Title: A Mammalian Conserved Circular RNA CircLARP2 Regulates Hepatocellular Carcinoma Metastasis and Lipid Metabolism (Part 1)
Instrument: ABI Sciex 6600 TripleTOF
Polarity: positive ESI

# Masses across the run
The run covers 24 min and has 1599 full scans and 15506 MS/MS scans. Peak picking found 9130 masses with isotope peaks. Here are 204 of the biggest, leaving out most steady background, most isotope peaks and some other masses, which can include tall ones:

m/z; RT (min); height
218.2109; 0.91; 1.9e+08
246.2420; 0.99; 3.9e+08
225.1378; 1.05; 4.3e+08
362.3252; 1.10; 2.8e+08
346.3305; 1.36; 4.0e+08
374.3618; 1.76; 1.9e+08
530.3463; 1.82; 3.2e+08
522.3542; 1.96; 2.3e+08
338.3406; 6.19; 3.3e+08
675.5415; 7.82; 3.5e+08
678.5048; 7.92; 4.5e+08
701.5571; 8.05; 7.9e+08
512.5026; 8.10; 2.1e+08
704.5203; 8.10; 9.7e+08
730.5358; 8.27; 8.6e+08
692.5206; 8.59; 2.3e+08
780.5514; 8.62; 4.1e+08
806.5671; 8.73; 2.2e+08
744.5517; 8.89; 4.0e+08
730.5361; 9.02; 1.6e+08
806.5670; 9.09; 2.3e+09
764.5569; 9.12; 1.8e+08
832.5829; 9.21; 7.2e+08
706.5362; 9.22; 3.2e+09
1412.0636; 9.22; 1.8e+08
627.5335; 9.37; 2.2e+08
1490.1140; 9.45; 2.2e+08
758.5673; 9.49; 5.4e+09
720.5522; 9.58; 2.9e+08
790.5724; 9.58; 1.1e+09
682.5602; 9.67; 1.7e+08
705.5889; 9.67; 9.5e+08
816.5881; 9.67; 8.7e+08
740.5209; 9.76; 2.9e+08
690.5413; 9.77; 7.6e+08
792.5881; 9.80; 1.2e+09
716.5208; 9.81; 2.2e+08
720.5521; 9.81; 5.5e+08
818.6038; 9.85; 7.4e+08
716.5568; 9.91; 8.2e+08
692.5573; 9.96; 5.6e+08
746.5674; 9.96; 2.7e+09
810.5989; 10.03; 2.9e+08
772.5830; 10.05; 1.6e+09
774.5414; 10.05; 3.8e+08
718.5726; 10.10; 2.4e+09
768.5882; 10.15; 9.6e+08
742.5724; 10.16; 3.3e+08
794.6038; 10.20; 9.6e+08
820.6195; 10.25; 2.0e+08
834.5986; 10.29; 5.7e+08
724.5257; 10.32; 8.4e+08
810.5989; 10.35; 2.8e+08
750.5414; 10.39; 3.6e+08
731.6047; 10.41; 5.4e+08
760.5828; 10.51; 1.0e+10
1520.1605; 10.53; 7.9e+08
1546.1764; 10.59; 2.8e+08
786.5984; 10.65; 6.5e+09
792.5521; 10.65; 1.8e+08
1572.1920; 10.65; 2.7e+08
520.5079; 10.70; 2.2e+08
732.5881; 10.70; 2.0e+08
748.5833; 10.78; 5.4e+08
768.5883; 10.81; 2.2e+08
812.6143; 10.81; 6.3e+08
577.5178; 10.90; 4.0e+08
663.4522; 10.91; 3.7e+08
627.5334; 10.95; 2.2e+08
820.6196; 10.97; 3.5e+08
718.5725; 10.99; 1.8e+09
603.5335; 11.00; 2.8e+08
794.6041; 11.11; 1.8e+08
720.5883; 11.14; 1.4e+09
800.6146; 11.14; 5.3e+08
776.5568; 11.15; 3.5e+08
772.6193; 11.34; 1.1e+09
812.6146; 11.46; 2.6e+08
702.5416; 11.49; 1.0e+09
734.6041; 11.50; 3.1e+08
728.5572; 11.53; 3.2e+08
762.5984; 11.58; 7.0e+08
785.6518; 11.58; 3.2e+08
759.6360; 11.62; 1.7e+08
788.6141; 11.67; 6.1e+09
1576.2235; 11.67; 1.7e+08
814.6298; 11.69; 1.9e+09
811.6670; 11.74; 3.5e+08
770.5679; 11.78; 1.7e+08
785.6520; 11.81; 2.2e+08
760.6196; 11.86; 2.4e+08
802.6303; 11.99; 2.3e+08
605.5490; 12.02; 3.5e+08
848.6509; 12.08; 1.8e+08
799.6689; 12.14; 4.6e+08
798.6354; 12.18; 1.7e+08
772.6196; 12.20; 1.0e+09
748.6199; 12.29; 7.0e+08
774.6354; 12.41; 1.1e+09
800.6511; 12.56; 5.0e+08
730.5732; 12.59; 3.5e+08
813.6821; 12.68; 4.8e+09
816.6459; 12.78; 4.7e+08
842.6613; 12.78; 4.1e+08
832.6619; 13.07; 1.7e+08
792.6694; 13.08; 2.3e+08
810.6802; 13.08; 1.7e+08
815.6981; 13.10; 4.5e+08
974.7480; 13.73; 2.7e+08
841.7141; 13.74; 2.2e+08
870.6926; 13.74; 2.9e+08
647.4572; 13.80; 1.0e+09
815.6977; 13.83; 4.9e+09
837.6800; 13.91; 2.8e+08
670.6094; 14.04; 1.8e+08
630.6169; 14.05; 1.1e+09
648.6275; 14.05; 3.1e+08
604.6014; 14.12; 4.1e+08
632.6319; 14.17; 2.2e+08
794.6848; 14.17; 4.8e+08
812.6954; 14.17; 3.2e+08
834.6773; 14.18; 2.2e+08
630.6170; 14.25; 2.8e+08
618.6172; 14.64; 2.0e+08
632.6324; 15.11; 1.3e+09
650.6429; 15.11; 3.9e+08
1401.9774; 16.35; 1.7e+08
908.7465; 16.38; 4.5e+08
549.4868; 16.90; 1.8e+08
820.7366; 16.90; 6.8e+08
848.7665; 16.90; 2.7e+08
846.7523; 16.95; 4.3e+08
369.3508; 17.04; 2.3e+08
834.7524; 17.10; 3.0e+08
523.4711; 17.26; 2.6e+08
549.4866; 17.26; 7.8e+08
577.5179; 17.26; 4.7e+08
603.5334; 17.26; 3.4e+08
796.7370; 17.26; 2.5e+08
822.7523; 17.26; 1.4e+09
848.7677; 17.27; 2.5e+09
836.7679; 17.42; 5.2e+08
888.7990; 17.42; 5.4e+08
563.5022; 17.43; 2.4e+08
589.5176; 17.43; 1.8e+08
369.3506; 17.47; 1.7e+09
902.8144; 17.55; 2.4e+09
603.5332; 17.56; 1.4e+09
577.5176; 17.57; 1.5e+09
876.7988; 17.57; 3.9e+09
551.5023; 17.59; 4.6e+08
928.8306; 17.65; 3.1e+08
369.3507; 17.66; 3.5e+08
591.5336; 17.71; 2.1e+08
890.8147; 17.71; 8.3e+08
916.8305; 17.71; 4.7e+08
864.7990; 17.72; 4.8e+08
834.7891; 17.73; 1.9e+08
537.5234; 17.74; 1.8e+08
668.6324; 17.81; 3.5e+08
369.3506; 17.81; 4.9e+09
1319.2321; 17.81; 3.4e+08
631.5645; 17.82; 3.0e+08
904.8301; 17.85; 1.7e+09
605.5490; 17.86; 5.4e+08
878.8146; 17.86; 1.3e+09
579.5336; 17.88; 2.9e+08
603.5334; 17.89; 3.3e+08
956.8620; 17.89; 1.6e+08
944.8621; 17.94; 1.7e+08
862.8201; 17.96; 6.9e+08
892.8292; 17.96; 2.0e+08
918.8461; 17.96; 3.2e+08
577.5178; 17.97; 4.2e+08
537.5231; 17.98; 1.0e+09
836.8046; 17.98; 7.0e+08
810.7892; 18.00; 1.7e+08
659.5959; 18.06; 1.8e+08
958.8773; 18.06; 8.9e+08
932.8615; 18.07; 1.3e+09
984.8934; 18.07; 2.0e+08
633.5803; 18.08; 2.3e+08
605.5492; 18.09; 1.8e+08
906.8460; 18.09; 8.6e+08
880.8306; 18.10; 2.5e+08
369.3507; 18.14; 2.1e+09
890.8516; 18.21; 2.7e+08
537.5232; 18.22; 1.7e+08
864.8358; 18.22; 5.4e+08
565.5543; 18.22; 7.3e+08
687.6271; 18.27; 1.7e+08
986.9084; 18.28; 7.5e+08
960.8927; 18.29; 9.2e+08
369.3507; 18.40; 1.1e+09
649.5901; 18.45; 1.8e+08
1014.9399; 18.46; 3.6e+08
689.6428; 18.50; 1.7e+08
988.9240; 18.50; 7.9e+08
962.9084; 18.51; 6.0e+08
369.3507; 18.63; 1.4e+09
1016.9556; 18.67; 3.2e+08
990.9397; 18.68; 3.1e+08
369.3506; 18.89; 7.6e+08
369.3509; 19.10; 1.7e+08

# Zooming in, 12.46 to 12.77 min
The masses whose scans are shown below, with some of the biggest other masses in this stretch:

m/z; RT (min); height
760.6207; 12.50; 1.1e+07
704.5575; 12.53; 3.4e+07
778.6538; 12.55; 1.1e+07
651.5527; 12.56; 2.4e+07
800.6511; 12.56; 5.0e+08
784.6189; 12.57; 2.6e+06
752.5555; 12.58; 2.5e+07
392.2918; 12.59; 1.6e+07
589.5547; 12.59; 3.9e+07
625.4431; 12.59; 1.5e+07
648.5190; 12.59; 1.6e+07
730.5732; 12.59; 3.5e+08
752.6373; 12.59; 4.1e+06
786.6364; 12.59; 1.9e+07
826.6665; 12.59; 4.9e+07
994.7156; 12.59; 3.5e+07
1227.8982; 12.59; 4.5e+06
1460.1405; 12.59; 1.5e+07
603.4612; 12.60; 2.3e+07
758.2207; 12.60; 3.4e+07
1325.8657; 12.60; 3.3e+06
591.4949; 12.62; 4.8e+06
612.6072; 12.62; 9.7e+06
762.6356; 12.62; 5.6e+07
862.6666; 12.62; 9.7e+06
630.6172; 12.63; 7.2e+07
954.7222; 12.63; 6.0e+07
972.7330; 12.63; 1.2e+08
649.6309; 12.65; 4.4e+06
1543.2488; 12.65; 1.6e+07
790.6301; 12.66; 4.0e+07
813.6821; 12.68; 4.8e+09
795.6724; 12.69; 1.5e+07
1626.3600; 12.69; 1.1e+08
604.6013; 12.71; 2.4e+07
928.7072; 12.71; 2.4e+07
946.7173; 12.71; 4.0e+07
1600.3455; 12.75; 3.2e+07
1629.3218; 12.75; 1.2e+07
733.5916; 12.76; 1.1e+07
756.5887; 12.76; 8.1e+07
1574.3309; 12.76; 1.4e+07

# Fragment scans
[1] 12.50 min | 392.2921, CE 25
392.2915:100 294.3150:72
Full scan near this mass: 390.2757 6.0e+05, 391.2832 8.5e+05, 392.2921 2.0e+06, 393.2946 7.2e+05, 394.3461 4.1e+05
Ion formula probably C20H43NO4P+. May be an in-source fragment. Estimated probability 0.50.
Fragment ions: m/z 392.2915 C20H43NO4P+ (precursor); m/z 294.3150 C20H40N+ (H3PO4 lost)

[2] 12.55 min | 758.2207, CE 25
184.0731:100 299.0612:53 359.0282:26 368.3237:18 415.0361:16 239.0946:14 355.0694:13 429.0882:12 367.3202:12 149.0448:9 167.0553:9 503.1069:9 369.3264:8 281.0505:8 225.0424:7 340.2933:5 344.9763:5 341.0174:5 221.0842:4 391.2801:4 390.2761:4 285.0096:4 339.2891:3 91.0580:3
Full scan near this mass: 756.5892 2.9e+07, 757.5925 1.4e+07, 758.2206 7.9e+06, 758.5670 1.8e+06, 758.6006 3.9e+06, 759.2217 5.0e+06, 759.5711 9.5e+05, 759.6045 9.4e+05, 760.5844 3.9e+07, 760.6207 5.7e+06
Reads as siloxane background ion. Estimated probability 0.95.

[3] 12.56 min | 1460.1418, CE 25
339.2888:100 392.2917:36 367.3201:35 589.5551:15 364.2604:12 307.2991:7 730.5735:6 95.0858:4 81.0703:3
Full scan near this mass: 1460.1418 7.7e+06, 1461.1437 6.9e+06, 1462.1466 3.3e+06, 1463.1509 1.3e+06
Probably PE O-36:2, C41H80NO7P, as [2M+H]+. Another ion of the same compound would help confirm this. Estimated probability 0.83.
Fragment ions: m/z 392.2917 C20H43NO4P+; m/z 367.3201 C23H43O3+; m/z 364.2604 C18H39NO4P+; m/z 339.2888 C21H39O3+; m/z 307.2991 C21H39O+; m/z 95.0858 C7H11+

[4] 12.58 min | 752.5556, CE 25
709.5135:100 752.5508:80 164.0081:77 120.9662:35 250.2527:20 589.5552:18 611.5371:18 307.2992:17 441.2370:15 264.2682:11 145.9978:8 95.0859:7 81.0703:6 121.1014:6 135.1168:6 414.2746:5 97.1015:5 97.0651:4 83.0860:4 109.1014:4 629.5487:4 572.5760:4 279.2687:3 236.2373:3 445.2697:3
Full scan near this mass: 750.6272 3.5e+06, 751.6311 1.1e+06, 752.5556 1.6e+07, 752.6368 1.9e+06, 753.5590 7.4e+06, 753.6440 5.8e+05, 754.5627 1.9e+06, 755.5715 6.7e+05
Losses from the precursor: C2H8NO4P to 611.5371. Small ions: 135.1168 C10H15+, 121.1014 C9H13+, 97.1015 C7H13+, 95.0859 C7H11+, 81.0703 C6H9+.

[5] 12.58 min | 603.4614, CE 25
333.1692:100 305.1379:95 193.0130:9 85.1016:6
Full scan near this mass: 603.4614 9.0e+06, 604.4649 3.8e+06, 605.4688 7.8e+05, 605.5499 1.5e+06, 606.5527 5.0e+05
Likely formula C37H62O6 ([M+H]+, ion C37H63O6+). Estimated probability 0.98. Class: Benzene and substituted derivatives.
Structure candidates for C37H62O6 [M+H]+, most likely first: 1-O,2-O-didecyl 4-O-octyl benzene-1,2,4-tricarboxylate, CCCCCCCCCCOC(=O)c1ccc(C(=O)OCCCCCCCC)cc1C(=O)OCCCCCCCCCC 0.18; 2-O,4-O-didecyl 1-O-octyl benzene-1,2,4-tricarboxylate, CCCCCCCCCCOC(=O)c1ccc(C(=O)OCCCCCCCC)c(C(=O)OCCCCCCCCCC)c1 0.09; 1-O,4-O-didecyl 2-O-octyl benzene-1,2,4-tricarboxylate, CCCCCCCCCCOC(=O)c1ccc(C(=O)OCCCCCCCCCC)c(C(=O)OCCCCCCCC)c1 0.09; something else 0.64
Fragment ions: m/z 333.1692 C19H25O5+; m/z 305.1379 C17H21O5+; m/z 193.0130 C9H5O5+; m/z 85.1016 C6H13+

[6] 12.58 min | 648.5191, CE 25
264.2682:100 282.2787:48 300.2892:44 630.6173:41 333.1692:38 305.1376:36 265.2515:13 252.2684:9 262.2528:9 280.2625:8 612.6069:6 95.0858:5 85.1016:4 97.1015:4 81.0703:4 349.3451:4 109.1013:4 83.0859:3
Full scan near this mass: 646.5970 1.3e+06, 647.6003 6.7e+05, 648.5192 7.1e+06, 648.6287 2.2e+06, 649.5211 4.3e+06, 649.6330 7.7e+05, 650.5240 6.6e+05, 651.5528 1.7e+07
Ion formula probably C39H70NO6+. Estimated probability 0.74.
Fragment ions: m/z 333.1692 C19H25O5+; m/z 305.1376 C17H21O5+; m/z 300.2892 C18H38NO2+; m/z 282.2787 C18H36NO+; m/z 264.2682 C18H34N+; m/z 262.2528 C18H32N+; m/z 252.2684 C17H34N+; m/z 97.1015 C7H13+; m/z 95.0858 C7H11+; m/z 85.1016 C6H13+

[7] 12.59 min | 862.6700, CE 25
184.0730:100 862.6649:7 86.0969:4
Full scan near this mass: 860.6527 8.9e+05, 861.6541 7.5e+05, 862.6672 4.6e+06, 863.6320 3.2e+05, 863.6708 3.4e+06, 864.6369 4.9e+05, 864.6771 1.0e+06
Ion formula probably C51H93NO7P+. Estimated probability 0.88. Class: Glycerophospholipids.
Fragment ions: m/z 862.6649 C51H93NO7P+ (precursor); m/z 184.0730 C5H15NO4P+

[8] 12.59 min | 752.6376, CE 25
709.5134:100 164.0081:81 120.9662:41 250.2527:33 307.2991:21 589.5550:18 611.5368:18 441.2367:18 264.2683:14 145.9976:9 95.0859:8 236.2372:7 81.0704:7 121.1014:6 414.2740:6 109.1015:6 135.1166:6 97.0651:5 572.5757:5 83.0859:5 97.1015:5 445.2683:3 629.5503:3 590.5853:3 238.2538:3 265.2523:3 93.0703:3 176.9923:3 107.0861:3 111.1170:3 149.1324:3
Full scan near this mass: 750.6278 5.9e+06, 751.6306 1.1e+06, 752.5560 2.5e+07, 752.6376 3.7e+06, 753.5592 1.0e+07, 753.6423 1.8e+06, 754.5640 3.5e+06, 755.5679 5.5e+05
Small ions: 135.1166 C10H15+, 121.1014 C9H13+, 109.1015 C8H13+, 95.0859 C7H11+, 81.0704 C6H9+. The spectrum may be mixed.

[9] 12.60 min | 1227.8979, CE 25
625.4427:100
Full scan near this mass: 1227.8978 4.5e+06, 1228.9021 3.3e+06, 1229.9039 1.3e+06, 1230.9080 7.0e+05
Elutes with scan 5, and the two masses fit one molecule, C37H62O6, as [M+H]+ there and [2M+Na]+ here. The ion is then C74H124NaO12+.

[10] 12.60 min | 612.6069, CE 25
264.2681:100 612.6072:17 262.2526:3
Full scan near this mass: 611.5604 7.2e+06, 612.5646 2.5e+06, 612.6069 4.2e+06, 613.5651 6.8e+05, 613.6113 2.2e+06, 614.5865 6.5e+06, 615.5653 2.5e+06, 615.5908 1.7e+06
Ion formula probably C42H78NO+. Another ion of the same compound would help confirm this. Estimated probability 0.80.
Fragment ions: m/z 612.6072 C42H78NO+ (precursor); m/z 264.2681 C18H34N+

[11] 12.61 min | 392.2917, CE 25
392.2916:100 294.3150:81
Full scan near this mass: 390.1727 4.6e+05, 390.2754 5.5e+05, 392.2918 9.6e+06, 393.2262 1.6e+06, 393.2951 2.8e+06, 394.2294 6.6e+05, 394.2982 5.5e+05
Comes out with scan 3, whose fragments include this mass, so it may be a piece broken off in the ion source. Without that clue: Ion formula probably C20H43NO4P+. May be an in-source fragment. Estimated probability 0.65.
Fragment ions: m/z 392.2916 C20H43NO4P+ (precursor); m/z 294.3150 C20H40N+ (H3PO4 lost)

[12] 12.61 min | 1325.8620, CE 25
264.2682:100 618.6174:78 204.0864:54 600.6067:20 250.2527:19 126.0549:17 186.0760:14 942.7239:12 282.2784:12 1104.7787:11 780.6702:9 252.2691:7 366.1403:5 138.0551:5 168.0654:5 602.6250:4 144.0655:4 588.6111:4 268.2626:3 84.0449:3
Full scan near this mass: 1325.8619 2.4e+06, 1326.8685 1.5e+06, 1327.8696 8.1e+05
Likely formula C67H124N2O23 ([M+H]+, ion C67H125N2O23+). Estimated probability 0.90.
Structure candidates for C67H124N2O23 [M+H]+, most likely first: Gb4Cer d18:1/23:0, CCCCCCCCCCCCCC=CC(O)C(COC1OC(CO)C(OC2OC(CO)C(OC3OC(CO)C(O)C(OC4OC(CO)C(O)C(O)C4NC(C)=O)C3O)C(O)C2O)C(O)C1O)NC(=O)CCCCCCCCCCCCCCCCCCCCCC 0.18; iGb4Cer d18:1/23:0, CCCCCCCCCCCCCC=CC(O)C(COC1OC(CO)C(OC2OC(CO)C(O)C(OC3OC(CO)C(O)C(OC4OC(CO)C(O)C(O)C4NC(C)=O)C3O)C2O)C(O)C1O)NC(=O)CCCCCCCCCCCCCCCCCCCCCC 0.15; GA1 d18:1/23:0, CCCCCCCCCCCCCC=CC(O)C(COC1OC(CO)C(OC2OC(CO)C(OC3OC(CO)C(O)C(OC4OC(CO)C(O)C(O)C4O)C3NC(C)=O)C(O)C2O)C(O)C1O)NC(=O)CCCCCCCCCCCCCCCCCCCCCC 0.04; something else 0.63
Fragment ions: m/z 1104.7787 C59H110NO17+; m/z 942.7239 C53H100NO12+; m/z 366.1403 C14H24NO10+; m/z 282.2784 C18H36NO+; m/z 264.2682 C18H34N+; m/z 252.2691 C17H34N+; m/z 250.2527 C17H32N+; m/z 204.0864 C8H14NO5+; m/z 186.0760 C8H12NO4+; m/z 168.0654 C8H10NO3+; m/z 144.0655 C6H10NO3+; m/z 138.0551 C7H8NO2+; m/z 126.0549 C6H8NO2+

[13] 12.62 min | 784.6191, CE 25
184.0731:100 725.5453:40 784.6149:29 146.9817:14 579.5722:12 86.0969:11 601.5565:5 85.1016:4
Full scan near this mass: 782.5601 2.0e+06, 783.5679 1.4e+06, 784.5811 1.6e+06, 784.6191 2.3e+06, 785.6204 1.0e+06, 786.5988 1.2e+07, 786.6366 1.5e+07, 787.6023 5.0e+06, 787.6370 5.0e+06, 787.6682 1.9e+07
Likely formula C45H86NO7P ([M+H]+, ion C45H87NO7P+). Estimated probability 0.86. Class: Glycerophospholipids. A better scan would help confirm this.
Fragment ions: m/z 784.6149 C45H87NO7P+ (precursor); m/z 601.5565 C40H73O3+ (C5H14NO4P lost); m/z 579.5722 C38H75O3+; m/z 184.0731 C5H15NO4P+; m/z 86.0969 C5H12N+; m/z 85.1016 C6H13+

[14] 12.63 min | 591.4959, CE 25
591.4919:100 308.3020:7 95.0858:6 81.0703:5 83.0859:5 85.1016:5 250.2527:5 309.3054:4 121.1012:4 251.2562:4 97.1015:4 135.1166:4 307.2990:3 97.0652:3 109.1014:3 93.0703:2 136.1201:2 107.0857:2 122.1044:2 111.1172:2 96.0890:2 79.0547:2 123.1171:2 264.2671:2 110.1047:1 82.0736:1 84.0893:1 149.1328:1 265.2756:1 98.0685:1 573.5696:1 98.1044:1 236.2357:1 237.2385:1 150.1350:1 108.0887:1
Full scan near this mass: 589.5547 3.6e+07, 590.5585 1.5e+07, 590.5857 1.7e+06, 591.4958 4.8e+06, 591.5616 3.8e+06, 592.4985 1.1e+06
Small ions: 149.1328 C11H17+, 135.1166 C10H15+, 123.1171 C9H15+, 121.1012 C9H13+, 111.1172 C8H15+, 109.1014 C8H13+, 107.0857 C8H11+, 97.1015 C7H13+, 97.0652 C6H9O+, 95.0858 C7H11+, 93.0703 C7H9+, 85.1016 C6H13+, 83.0859 C6H11+, 81.0703 C6H9+, 79.0547 C6H7+.

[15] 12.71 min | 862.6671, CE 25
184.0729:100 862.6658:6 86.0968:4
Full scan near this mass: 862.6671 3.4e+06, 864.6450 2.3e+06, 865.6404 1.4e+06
Likely formula C51H92NO7P ([M+H]+, ion C51H93NO7P+). Estimated probability 0.88. Class: Glycerophospholipids.
Fragment ions: m/z 862.6658 C51H93NO7P+ (precursor); m/z 184.0729 C5H15NO4P+

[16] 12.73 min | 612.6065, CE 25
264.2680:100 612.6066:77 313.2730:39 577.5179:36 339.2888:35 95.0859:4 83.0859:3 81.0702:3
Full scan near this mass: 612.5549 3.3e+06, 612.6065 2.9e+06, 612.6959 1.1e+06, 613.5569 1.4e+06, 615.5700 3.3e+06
Ion formula C42H78NO+; adduct and structure open. Another ion of the same compound would help confirm this. The spectrum may be mixed.

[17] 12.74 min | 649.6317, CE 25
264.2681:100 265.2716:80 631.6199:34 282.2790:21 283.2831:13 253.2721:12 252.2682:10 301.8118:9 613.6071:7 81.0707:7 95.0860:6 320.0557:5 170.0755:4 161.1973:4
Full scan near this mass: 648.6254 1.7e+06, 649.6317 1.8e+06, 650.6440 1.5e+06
Ion formula C42H82NO3+; adduct and structure open. What was isolated is the M+1 isotope of that ion.

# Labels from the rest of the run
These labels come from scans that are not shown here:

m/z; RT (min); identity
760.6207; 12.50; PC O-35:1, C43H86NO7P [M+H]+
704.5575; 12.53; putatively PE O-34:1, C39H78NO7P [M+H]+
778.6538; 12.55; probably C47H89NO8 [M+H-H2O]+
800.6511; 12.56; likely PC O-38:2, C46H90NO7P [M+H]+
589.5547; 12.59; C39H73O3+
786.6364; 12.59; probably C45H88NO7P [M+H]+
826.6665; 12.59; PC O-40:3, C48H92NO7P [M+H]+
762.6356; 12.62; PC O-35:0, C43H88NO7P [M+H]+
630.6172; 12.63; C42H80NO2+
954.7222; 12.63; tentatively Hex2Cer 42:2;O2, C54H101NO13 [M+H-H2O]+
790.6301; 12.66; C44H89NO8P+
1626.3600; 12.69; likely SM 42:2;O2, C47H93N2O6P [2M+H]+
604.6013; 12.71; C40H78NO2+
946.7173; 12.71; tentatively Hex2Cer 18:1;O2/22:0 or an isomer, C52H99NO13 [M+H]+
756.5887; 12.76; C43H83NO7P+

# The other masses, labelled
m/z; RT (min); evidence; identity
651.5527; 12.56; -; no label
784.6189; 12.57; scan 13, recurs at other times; probably C45H86NO7P [M+H]+ (perhaps background, or a peak's tail)
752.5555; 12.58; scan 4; no label
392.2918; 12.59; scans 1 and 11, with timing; C20H43NO4P+, probably an in-source fragment of the molecule that gives 1460.1405 (likely PE O-36:2)
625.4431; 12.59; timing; probably [M+Na]+ of the molecule that gives 603.4612 (C37H62O6)
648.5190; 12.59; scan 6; tentatively C39H70NO6+
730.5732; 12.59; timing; probably [M+H]+ of the molecule that gives 1460.1405 (likely PE O-36:2)
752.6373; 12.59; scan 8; no label
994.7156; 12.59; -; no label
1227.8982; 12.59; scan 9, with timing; probably [2M+Na]+ of the molecule that gives 603.4612 (C37H62O6)
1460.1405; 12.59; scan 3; likely PE O-36:2, C41H80NO7P [2M+H]+
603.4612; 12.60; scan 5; probably C37H62O6 [M+H]+
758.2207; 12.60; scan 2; probably a siloxane background ion
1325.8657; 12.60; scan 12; probably C67H124N2O23 [M+H]+
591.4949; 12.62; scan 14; no label
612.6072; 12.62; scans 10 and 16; tentatively C42H78NO+
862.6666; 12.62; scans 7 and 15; probably C51H92NO7P [M+H]+
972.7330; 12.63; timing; probably [M+H]+ of the molecule that gives 954.7222 (tentatively Hex2Cer 42:2;O2)
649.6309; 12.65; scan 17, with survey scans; probably an isotope peak of 648.6283
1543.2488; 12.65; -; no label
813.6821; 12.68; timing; probably [M+H]+ of the molecule that gives 1626.3600 (likely SM 42:2;O2)
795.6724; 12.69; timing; probably [M+H-H2O]+ of the molecule that gives 1626.3600 (likely SM 42:2;O2)
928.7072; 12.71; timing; probably [M+H-H2O]+ of the molecule that gives 946.7173 (tentatively Hex2Cer 18:1;O2/22:0 or an isomer)
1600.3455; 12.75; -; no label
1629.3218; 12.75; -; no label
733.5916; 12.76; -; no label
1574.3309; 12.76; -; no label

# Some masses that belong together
- At 12.59 min, 3 masses probably come from one molecule, likely PE O-36:2 (C41H80NO7P): 1460.1405 [2M+H]+, 730.5732 [M+H]+ and 392.2918 fragment.
- At 12.60 min, 3 masses probably come from one molecule, C37H62O6: 603.4612 [M+H]+, 625.4431 [M+Na]+ and 1227.8982 [2M+Na]+.
- At 12.63 min, 2 masses probably come from one molecule, tentatively Hex2Cer 42:2;O2 (C54H101NO13): 954.7222 [M+H-H2O]+ and 972.7330 [M+H]+.
- At 12.69 min, 3 masses probably come from one molecule, likely SM 42:2;O2 (C47H93N2O6P): 1626.3600 [2M+H]+, 813.6821 [M+H]+ and 795.6724 [M+H-H2O]+.
- At 12.71 min, 2 masses probably come from one molecule, tentatively Hex2Cer 18:1;O2/22:0 or an isomer (C52H99NO13): 946.7173 [M+H]+ and 928.7072 [M+H-H2O]+.